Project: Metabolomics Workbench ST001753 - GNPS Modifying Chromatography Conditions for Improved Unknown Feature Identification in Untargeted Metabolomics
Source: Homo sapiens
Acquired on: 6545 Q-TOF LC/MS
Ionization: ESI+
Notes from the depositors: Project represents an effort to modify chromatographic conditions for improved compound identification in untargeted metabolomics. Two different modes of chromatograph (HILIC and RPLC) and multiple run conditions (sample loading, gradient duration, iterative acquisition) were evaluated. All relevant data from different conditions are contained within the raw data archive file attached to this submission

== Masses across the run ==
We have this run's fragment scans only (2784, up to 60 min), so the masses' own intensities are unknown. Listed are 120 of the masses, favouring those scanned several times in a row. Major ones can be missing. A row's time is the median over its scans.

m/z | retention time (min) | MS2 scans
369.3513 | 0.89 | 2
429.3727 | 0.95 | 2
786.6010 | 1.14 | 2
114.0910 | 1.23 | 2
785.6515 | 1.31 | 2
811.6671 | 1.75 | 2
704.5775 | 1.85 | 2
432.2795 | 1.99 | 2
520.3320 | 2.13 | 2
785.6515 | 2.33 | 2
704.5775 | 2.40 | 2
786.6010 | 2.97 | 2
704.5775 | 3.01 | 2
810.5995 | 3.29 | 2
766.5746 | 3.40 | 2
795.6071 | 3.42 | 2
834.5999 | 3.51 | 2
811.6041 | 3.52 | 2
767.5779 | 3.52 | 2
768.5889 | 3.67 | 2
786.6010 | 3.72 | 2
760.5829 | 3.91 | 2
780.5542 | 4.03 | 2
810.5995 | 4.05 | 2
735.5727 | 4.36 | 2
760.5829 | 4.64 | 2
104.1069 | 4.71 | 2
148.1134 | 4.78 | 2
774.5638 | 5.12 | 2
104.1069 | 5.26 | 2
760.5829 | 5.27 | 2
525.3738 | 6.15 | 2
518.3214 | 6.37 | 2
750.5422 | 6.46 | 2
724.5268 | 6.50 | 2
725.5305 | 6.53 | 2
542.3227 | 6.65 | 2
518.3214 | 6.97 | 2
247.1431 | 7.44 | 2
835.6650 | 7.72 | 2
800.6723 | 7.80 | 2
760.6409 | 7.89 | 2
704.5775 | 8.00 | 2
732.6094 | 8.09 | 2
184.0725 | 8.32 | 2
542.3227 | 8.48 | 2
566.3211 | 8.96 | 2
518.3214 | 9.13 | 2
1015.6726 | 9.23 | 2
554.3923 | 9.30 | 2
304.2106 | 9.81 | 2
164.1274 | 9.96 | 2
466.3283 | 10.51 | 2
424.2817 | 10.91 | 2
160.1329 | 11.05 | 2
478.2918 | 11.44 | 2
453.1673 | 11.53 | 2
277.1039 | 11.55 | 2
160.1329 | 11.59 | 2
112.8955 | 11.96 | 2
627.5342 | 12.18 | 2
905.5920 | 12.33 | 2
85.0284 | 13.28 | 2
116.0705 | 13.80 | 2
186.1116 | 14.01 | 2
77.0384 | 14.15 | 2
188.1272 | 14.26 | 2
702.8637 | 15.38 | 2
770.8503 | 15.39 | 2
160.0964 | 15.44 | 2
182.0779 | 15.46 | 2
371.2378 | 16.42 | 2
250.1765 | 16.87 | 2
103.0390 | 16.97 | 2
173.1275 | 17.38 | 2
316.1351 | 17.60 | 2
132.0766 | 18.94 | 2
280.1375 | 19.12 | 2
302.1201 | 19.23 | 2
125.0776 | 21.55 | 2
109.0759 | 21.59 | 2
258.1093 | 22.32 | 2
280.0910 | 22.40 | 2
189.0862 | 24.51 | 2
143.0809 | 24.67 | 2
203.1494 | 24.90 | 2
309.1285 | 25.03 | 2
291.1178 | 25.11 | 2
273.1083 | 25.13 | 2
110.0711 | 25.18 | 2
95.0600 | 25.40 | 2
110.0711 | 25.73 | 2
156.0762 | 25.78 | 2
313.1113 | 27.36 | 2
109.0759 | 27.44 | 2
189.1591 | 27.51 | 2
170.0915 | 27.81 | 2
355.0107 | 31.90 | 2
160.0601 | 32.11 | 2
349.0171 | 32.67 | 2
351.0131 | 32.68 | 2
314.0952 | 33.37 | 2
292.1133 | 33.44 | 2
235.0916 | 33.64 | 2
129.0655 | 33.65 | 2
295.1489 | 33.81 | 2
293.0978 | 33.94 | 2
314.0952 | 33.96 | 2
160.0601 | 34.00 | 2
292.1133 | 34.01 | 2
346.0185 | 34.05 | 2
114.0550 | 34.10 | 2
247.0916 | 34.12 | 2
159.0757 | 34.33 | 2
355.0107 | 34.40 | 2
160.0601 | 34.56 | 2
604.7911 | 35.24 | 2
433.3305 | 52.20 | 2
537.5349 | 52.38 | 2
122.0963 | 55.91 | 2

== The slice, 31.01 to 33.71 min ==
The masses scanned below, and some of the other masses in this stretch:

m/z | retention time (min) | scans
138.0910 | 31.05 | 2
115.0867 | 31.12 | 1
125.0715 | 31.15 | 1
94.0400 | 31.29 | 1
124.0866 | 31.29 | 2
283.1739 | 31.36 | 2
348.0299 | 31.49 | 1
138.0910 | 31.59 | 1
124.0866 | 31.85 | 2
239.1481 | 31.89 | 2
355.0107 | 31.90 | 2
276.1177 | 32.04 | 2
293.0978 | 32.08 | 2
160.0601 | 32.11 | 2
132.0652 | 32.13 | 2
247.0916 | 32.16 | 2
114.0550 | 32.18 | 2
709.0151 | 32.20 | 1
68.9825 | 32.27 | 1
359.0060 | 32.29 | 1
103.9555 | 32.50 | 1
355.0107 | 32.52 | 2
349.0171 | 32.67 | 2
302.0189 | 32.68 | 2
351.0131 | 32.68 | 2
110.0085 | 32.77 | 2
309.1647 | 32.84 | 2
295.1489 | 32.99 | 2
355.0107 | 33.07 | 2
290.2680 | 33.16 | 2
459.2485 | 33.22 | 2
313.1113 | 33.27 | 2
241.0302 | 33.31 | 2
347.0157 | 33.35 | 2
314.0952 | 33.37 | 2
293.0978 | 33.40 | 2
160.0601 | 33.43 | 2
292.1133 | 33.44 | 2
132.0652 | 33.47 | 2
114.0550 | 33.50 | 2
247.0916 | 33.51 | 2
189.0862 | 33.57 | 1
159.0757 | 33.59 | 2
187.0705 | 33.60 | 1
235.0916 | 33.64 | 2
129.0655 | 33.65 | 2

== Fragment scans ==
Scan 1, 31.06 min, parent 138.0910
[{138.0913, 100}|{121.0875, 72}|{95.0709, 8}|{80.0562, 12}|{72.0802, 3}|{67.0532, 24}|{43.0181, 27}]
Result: Fragments: 72.0802 C4H10N+, 67.0532 C5H7+, 43.0181 C2H3O+. Composition C8H12NO+; not identified further.
Structure candidates, most likely first: 2,4,6-Trimethylpyridine 1-oxide, Cc1cc(C)[n+]([O-])c(C)c1 as [M+H]+: 0.17; 1-hydroxy-3,4,5-trimethylpyridin-1-ium, Cc1c[n+](O)cc(C)c1C as [M]+: 0.09; 1-hydroxy-2,3,4-trimethylpyridin-1-ium, Cc1cc[n+](O)c(C)c1C as [M]+: 0.09; 1-hydroxy-2,3,6-trimethylpyridin-1-ium, Cc1ccc(C)[n+](O)c1C as [M]+: 0.08; 2,4,5-trimethyl-1-oxidopyridin-1-ium, Cc1cc(C)[n+]([O-])cc1C as [M+H]+: 0.04; none of these: 0.53

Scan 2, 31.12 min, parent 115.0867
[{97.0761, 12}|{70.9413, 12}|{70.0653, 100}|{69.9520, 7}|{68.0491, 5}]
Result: Peaks explained: 97.0761 C5H9N2+, 70.0653 C4H8N+. Likely formula C5H10N2O ([M+H]+, ion C5H11N2O+).
Structure candidates, most likely first: 3-aminopiperidin-2-one, NC1CCCNC1=O as [M+H]+: 0.23; Ornithine, NCCCC(N)C(=O)O as [M+H-H2O]+: 0.18; prolinamide, NC(=O)C1CCCN1 as [M+H]+: 0.11; none of these: 0.48

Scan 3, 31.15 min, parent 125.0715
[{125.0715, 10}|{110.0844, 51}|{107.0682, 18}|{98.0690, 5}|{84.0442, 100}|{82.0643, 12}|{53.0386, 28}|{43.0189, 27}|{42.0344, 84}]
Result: By mass alone: 84.0442 C4H6NO+, 82.0643 C5H8N+, 53.0386 C4H5+, 42.0344 C2H4N+. Possible markers: 84.0442 (glutamate or glutamine fragment).

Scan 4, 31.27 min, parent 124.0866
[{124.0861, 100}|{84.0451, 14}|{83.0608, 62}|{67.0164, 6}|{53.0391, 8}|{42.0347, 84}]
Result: Fragment formulas: 83.0608 C4H7N2+, 53.0391 C4H5+, 42.0347 C2H4N+. Composition C6H10N3+; not identified further.

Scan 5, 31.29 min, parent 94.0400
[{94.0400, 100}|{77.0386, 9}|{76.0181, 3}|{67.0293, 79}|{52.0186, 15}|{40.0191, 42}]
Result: Peaks explained: 67.0293 C3H3N2+, 52.0186 C3H2N+, 40.0191 C2H2N+. Likely formula C4H3N3 ([M+H]+, ion C4H4N3+).

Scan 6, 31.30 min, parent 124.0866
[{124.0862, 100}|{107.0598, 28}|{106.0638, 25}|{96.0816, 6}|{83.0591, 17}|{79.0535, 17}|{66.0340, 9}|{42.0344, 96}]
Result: Fragments: 107.0598 C6H7N2+, 42.0344 C2H4N+. Composition C6H10N3+; not identified further.

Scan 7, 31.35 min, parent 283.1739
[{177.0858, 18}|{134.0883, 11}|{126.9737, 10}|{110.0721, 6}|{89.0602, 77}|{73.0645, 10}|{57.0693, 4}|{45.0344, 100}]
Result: Assigned product ions: 89.0602 C4H9O2+, 73.0645 C4H9O+, 45.0344 C2H5O+. [M+H]+ of C12H26O7: Hexaethylene glycol, OCCOCCOCCOCCOCCOCCO. Likely class: Organooxygen compounds.
Structure candidates for C12H26O7 [M+H]+, most likely first: Hexaethylene glycol, OCCOCCOCCOCCOCCOCCO: 0.93; none of these: 0.07

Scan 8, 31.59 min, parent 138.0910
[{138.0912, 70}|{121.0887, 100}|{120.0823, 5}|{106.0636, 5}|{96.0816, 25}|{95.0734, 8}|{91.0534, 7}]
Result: Fragments: 96.0816 C6H10N+, 91.0534 C7H7+. Composition C8H12NO+; not identified further.
Structure candidates, most likely first: 2,4,6-Trimethylpyridine 1-oxide, Cc1cc(C)[n+]([O-])c(C)c1 as [M+H]+: 0.17; 1-hydroxy-3,4,5-trimethylpyridin-1-ium, Cc1c[n+](O)cc(C)c1C as [M]+: 0.09; 1-hydroxy-2,3,4-trimethylpyridin-1-ium, Cc1cc[n+](O)c(C)c1C as [M]+: 0.09; 1-hydroxy-2,3,6-trimethylpyridin-1-ium, Cc1ccc(C)[n+](O)c1C as [M]+: 0.08; 2,4,5-trimethyl-1-oxidopyridin-1-ium, Cc1cc(C)[n+]([O-])cc1C as [M+H]+: 0.04; none of these: 0.53

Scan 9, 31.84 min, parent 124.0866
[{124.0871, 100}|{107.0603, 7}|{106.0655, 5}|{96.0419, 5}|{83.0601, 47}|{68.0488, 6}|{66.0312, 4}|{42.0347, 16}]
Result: Fragment formulas: 107.0603 C6H7N2+, 83.0601 C4H7N2+, 42.0347 C2H4N+. Composition C6H10N3+; not identified further.

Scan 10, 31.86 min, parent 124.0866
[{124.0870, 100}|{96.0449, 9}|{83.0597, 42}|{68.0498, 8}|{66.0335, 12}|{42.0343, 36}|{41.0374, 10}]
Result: Assigned ions: 83.0597 C4H7N2+, 68.0498 C4H6N+, 66.0335 C4H4N+, 42.0343 C2H4N+. Composition C6H10N3+; not identified further.

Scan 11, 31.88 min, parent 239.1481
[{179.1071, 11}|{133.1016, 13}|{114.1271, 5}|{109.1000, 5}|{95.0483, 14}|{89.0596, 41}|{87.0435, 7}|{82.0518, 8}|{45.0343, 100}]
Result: Assigned ions: 95.0483 C6H7O+, 89.0596 C4H9O2+, 87.0435 C4H7O2+, 45.0343 C2H5O+. Likely formula C10H22O6 ([M+H]+, ion C10H23O6+). Likely class: Organooxygen compounds.
Structure candidates for C10H22O6 [M+H]+, most likely first: pentaethylene glycol, OCCOCCOCCOCCOCCO: 0.13; none of these: 0.87

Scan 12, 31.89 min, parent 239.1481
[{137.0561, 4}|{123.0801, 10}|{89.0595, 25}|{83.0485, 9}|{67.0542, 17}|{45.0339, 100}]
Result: Fragments: 123.0801 C8H11O+, 89.0595 C4H9O2+, 83.0485 C5H7O+, 67.0542 C5H7+, 45.0339 C2H5O+. Likely formula C10H22O6 ([M+H]+, ion C10H23O6+).
Structure candidates for C10H22O6 [M+H]+, most likely first: pentaethylene glycol, OCCOCCOCCOCCOCCO: 0.25; none of these: 0.75

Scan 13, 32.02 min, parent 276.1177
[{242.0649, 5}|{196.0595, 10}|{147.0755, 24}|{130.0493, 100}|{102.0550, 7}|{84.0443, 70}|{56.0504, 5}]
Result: Fragments: 196.0595 C9H10NO4+, 147.0755 C5H11N2O3+, 130.0493 C5H8NO3+, 102.0550 C4H8NO2+, 84.0443 C4H6NO+. C10H17N3O6, seen as [M+H]+. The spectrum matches gamma-Glutamylglutamine, NC(=O)CCC(NC(=O)CCC(N)C(=O)O)C(=O)O (MSI level 2). The spectrum does not separate it from Glu-Gln (N=C(O)CCC(N=C(O)C(N)CCC(=O)O)C(=O)O). Belongs to Organic acids and derivatives > Carboxylic acids and derivatives.

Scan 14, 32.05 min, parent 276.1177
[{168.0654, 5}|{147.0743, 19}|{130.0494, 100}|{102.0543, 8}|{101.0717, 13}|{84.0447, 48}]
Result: Fragment formulas: 130.0494 C5H8NO3+, 84.0447 C4H6NO+. Composition C10H18N3O6+; not identified further. Likely class: Carboxylic acids and derivatives.

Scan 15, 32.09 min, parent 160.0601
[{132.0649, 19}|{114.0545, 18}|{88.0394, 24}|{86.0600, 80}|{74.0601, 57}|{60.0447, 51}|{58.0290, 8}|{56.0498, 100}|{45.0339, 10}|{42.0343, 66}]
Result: Composition C6H10NO4+; not identified further. Likely class: Carboxylic acids and derivatives.

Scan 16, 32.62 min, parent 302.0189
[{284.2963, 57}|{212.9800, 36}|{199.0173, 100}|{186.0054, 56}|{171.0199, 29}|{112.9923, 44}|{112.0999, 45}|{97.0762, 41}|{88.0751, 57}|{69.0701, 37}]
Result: By mass alone: 97.0762 C5H9N2+, 88.0751 C4H10NO+, 69.0701 C5H9+.

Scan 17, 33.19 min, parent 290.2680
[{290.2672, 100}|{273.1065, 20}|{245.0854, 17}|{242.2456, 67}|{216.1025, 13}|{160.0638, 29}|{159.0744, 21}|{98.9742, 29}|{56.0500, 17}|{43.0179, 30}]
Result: Best ion formula, uncertain: C16H36NO3+. A better scan would help confirm this.

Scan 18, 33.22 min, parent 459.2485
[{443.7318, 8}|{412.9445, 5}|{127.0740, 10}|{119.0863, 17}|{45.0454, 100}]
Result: By mass alone: 119.0863 C9H11+. Formula candidates: C26H36KN4O+ 0.56. If right, neutral C26H36N4O, [M+K]+.

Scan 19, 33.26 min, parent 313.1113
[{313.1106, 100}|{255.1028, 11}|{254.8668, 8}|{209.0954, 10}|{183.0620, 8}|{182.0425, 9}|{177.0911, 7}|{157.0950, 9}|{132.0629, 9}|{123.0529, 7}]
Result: Likely formula C10H18N4O6 ([M+Na]+, ion C10H18N4NaO6+). A better scan would help confirm this.

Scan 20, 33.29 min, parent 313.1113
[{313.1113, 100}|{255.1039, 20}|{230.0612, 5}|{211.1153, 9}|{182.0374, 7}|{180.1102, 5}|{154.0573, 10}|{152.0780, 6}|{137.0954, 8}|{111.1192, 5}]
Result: Assigned ions: 211.1153 C7H16N4NaO2+, 180.1102 C7H15N3NaO+. Likely formula C10H18N4O6 ([M+Na]+, ion C10H18N4NaO6+).

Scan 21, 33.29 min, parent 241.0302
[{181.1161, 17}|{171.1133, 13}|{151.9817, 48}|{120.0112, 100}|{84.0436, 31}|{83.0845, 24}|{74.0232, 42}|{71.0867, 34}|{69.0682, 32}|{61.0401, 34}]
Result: Fragment formulas: 120.0112 C3H6NO2S+, 84.0436 C4H6NO+, 83.0845 C6H11+, 74.0232 C2H4NO2+. Likely Cystine, NC(CSSCC(N)C(=O)O)C(=O)O (C6H12N2O4S2, [M+H]+). Likely class: Carboxylic acids and derivatives.
Structure candidates for C6H12N2O4S2 [M+H]+, most likely first: Cystine, NC(CSSCC(N)C(=O)O)C(=O)O: 0.89; none of these: 0.11

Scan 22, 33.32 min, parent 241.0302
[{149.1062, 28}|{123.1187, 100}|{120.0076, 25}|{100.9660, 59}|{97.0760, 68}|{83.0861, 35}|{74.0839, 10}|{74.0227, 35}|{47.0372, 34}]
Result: Assigned product ions: 97.0760 C5H9N2+, 83.0861 C6H11+, 74.0227 C2H4NO2+. Best ion formula, uncertain: C6H13N2O4S2+.

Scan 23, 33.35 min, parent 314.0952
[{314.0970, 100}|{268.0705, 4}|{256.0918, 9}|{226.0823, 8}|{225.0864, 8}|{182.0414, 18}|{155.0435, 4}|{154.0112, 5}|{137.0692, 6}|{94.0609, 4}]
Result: Assigned product ions: 256.0918 C10H14N3O5+, 226.0823 C9H12N3O4+, 225.0864 C10H13N2O4+, 154.0112 C4H5NNaO4+, 137.0692 C5H10N2NaO+. Best ion formula, uncertain: C10H17N3NaO7+.

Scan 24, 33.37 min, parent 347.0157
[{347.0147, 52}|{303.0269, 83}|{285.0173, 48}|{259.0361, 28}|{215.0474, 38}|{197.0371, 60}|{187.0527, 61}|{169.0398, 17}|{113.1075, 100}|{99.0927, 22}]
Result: Neutral losses: CO2 to 303.0269. By mass alone: 113.1075 C6H13N2+. Formula candidates: C9H14N2NaO7P2+ 0.12.

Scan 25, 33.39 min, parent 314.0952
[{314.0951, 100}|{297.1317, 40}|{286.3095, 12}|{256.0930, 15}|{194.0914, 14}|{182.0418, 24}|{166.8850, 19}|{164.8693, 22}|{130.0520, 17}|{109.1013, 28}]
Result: Composition C10H17N3NaO7+; not identified further. Another ion of the same compound would help confirm this.

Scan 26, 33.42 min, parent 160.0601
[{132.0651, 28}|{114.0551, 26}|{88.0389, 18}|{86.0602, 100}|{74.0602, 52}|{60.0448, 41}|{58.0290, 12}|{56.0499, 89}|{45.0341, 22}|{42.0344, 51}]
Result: Peaks explained: 132.0651 C5H10NO3+, 86.0602 C4H8NO+, 74.0602 C3H8NO+, 60.0448 C2H6NO+, 56.0499 C3H6N+, 42.0344 C2H4N+. Composition C6H10NO4+; not identified further. Likely class: Carboxylic acids and derivatives.

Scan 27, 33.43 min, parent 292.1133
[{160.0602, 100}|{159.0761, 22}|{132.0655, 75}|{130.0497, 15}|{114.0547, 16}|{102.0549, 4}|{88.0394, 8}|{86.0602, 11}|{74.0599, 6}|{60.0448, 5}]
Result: Tentatively NC(=O)CN(CCN(CC(=O)O)CC(=O)O)CC(=O)O (C10H17N3O7, [M+H]+). Likely class: Carboxylic acids and derivatives.
Structure candidates for C10H17N3O7 [M+H]+, most likely first: NC(=O)CN(CCN(CC(=O)O)CC(=O)O)CC(=O)O: 0.51; none of these: 0.49

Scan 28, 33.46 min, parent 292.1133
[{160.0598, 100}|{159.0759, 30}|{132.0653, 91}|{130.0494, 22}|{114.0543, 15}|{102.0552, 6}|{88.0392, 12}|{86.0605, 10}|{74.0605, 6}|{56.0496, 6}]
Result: Peaks explained: 160.0598 C6H10NO4+, 159.0759 C6H11N2O3+, 132.0653 C5H10NO3+. Tentatively NC(=O)CN(CCN(CC(=O)O)CC(=O)O)CC(=O)O (C10H17N3O7, [M+H]+). Likely class: Carboxylic acids and derivatives.
Structure candidates for C10H17N3O7 [M+H]+, most likely first: NC(=O)CN(CCN(CC(=O)O)CC(=O)O)CC(=O)O: 0.51; none of these: 0.49

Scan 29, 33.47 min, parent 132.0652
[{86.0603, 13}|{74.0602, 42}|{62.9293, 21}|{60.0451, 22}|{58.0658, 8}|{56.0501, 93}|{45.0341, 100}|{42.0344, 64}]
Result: Peaks explained: 86.0603 C4H8NO+, 74.0602 C3H8NO+, 60.0451 C2H6NO+, 56.0501 C3H6N+, 45.0341 C2H5O+, 42.0344 C2H4N+. Composition C5H10NO3+; not identified further.

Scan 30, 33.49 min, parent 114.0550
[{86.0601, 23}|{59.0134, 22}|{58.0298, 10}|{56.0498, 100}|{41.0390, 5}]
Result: Assigned ions: 86.0601 C4H8NO+, 59.0134 C2H3O2+, 56.0498 C3H6N+. Composition C5H8NO2+; not identified further. May be an in-source fragment.

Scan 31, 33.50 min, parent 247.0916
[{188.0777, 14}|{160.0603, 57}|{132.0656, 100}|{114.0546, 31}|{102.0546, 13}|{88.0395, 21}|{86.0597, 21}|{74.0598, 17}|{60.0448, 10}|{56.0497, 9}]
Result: Fragment formulas: 160.0603 C6H10NO4+, 132.0656 C5H10NO3+, 114.0546 C5H8NO2+, 88.0395 C3H6NO2+, 86.0597 C4H8NO+, 74.0598 C3H8NO+. Composition C9H15N2O6+; not identified further. Likely class: Carboxylic acids and derivatives.
Structure candidates, most likely first: O=C(O)CN(CO)CCN(CC(=O)O)CC(=O)O as [M+H-H2O]+: 0.17; C=[N+](CCN(CC(=O)O)CC(=O)O)CC(=O)O as [M]+: 0.06; none of these: 0.77

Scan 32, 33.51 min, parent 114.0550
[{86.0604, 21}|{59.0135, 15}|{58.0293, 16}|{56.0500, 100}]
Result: Assigned product ions: 86.0604 C4H8NO+, 59.0135 C2H3O2+, 58.0293 C2H4NO+, 56.0500 C3H6N+. Composition C5H8NO2+; not identified further. May be an in-source fragment.

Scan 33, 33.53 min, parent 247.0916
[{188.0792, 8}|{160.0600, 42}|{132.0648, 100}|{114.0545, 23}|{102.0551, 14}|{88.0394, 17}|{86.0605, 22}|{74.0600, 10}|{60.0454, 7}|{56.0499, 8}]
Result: Composition C9H15N2O6+; not identified further. Likely class: Carboxylic acids and derivatives.
Structure candidates, most likely first: O=C(O)CN(CO)CCN(CC(=O)O)CC(=O)O as [M+H-H2O]+: 0.17; C=[N+](CCN(CC(=O)O)CC(=O)O)CC(=O)O as [M]+: 0.06; none of these: 0.77

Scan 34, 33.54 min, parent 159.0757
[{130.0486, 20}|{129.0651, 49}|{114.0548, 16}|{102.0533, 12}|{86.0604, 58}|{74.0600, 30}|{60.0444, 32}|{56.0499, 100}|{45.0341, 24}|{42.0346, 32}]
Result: Neutral losses: CH2O to 129.0651, CH3NO to 114.0548. Peaks explained: 129.0651 C5H9N2O2+, 86.0604 C4H8NO+, 56.0499 C3H6N+. Likely formula C6H10N2O3 ([M+H]+, ion C6H11N2O3+).

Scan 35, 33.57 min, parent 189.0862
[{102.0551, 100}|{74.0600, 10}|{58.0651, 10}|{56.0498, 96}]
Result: Assigned ions: 102.0551 C4H8NO2+, 74.0600 C3H8NO+, 58.0651 C3H8N+, 56.0498 C3H6N+. Likely formula C7H12N2O4 ([M+H]+, ion C7H13N2O4+). Likely class: Carboxylic acids and derivatives.
Structure candidates for C7H12N2O4 [M+H]+, most likely first: 2-[3-(carboxymethyl)imidazolidin-1-yl]acetic acid, O=C(O)CN1CCN(CC(=O)O)C1: 0.15; none of these: 0.85

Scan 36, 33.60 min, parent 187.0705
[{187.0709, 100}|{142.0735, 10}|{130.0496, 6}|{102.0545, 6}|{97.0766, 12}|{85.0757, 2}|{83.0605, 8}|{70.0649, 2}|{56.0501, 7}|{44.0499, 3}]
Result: Fragment formulas: 97.0766 C5H9N2+, 83.0605 C4H7N2+, 56.0501 C3H6N+. Composition C7H11N2O4+; not identified further. Likely class: Carboxylic acids and derivatives.

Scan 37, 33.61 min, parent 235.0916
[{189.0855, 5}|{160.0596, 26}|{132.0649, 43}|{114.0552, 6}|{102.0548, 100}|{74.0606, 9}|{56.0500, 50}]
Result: Neutral losses: C2H5NO2 to 160.0596. Assigned product ions: 102.0548 C4H8NO2+, 56.0500 C3H6N+. Tentatively Ethylenediaminetriacetic acid, O=C(O)CNCCN(CC(=O)O)CC(=O)O (C8H14N2O6, [M+H]+). Likely class: Carboxylic acids and derivatives.
Structure candidates for C8H14N2O6 [M+H]+, most likely first: Ethylenediaminetriacetic acid, O=C(O)CNCCN(CC(=O)O)CC(=O)O: 0.50; none of these: 0.50

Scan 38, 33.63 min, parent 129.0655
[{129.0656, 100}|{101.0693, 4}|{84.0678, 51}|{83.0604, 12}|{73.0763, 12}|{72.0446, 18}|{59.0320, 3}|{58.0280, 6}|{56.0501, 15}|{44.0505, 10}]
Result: Likely formula C5H8N2O2 ([M+H]+, ion C5H9N2O2+). Likely class: Carboxylic acids and derivatives.
Structure candidates for C5H8N2O2 [M+H]+, most likely first: 2-(4,5-dihydroimidazol-1-yl)acetic acid, O=C(O)CN1C=NCC1 (in silico): 0.13; 1,2,3,6-tetrahydropyrazine-5-carboxylic acid, O=C(O)C1=NCCNC1: 0.05; 3-methyl-4,5-dihydroimidazole-4-carboxylic acid, CN1C=NCC1C(=O)O: 0.04; 1-methyl-4,5-dihydroimidazole-4-carboxylic acid, CN1C=NC(C(=O)O)C1: 0.04; none of these: 0.74

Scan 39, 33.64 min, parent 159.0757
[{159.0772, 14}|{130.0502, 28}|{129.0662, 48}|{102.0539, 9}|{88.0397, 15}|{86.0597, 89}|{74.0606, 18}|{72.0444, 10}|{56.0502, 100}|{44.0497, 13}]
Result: Assigned ions: 130.0502 C5H8NO3+, 129.0662 C5H9N2O2+, 86.0597 C4H8NO+, 56.0502 C3H6N+. Likely formula C6H10N2O3 ([M+H]+, ion C6H11N2O3+). Likely class: Carboxylic acids and derivatives.

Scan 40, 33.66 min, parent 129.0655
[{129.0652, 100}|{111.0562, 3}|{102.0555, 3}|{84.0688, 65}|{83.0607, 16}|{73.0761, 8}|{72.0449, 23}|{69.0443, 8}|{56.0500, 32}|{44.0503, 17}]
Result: Assigned product ions: 72.0449 C3H6NO+, 56.0500 C3H6N+, 44.0503 C2H6N+. Composition C5H9N2O2+; not identified further. Likely class: Carboxylic acids and derivatives.

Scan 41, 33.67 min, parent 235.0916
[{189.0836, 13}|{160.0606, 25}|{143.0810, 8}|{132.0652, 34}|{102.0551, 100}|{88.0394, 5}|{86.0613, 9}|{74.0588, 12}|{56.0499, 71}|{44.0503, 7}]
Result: Fragments: 132.0652 C5H10NO3+, 102.0551 C4H8NO2+, 56.0499 C3H6N+. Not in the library, but it fragments like EDTA (O=C(O)CN(CCN(CC(=O)O)CC(=O)O)CC(=O)O) offset by -58.0055 = -C2H2O2. Likely C8H14N2O6, observed as [M+H]+. Treat the relationship as a lead only.

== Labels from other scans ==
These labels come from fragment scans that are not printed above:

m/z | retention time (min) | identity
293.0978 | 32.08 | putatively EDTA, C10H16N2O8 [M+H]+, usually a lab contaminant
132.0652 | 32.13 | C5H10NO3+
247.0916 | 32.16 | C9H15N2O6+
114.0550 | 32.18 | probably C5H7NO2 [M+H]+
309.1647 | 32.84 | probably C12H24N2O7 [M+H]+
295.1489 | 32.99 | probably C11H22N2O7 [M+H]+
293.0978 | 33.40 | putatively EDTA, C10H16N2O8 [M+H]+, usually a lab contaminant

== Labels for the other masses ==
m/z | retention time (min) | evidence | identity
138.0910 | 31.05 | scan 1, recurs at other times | C8H12NO+ (perhaps background, or a peak's tail)
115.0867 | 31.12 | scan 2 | probably C5H10N2O [M+H]+
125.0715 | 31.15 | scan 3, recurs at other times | unknown (perhaps background, or a peak's tail)
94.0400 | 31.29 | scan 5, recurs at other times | probably C4H3N3 [M+H]+ (perhaps background, or a peak's tail)
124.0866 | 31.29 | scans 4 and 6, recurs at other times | C6H10N3+ (perhaps background, or a peak's tail)
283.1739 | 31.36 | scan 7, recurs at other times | Hexaethylene glycol, C12H26O7 [M+H]+, usually a lab contaminant (perhaps background, or a peak's tail)
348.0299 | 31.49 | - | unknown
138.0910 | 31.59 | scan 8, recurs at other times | C8H12NO+ (perhaps background, or a peak's tail)
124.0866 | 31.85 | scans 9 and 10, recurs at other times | C6H10N3+ (perhaps background, or a peak's tail)
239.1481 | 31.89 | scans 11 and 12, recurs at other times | probably C10H22O6 [M+H]+ (perhaps background, or a peak's tail)
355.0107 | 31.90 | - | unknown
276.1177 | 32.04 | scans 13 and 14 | putatively gamma-Glutamylglutamine or an isomer, C10H17N3O6 [M+H]+
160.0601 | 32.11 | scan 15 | C6H10NO4+
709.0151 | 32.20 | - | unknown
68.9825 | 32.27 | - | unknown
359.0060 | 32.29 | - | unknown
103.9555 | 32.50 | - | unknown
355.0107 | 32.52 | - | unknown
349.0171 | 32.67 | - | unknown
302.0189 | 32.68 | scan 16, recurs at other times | unknown (perhaps background, or a peak's tail)
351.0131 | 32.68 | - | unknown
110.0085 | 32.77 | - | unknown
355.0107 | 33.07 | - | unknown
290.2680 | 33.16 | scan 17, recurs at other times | tentatively C16H36NO3+ (perhaps background, or a peak's tail)
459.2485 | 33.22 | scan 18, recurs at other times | unknown (perhaps background, or a peak's tail)
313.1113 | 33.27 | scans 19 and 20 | probably C10H18N4O6 [M+Na]+
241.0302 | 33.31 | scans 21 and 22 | likely Cystine, C6H12N2O4S2 [M+H]+
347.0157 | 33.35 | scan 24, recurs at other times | unknown (perhaps background, or a peak's tail)
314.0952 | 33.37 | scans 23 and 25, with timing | probably [M+Na]+ of the molecule that gives 292.1133 (tentatively NC(=O)CN(CCN(CC(=O)O)CC(=O)O)CC(=O)O), usually a lab contaminant
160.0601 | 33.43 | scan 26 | C6H10NO4+
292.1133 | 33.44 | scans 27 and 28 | tentatively NC(=O)CN(CCN(CC(=O)O)CC(=O)O)CC(=O)O, C10H17N3O7 [M+H]+, usually a lab contaminant
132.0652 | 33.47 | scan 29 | C5H10NO3+
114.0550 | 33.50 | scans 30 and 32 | C5H8NO2+
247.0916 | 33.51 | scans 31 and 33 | C9H15N2O6+
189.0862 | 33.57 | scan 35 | probably C7H12N2O4 [M+H]+
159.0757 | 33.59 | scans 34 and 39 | probably C6H10N2O3 [M+H]+
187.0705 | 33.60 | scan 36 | C7H11N2O4+
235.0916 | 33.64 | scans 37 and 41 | tentatively Ethylenediaminetriacetic acid, C8H14N2O6 [M+H]+
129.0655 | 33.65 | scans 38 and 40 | probably C5H8N2O2 [M+H]+

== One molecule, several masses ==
- At 33.44 min, 2 masses probably come from one molecule, tentatively NC(=O)CN(CCN(CC(=O)O)CC(=O)O)CC(=O)O (C10H17N3O7), usually a lab contaminant: 292.1133 [M+H]+ and 314.0952 [M+Na]+.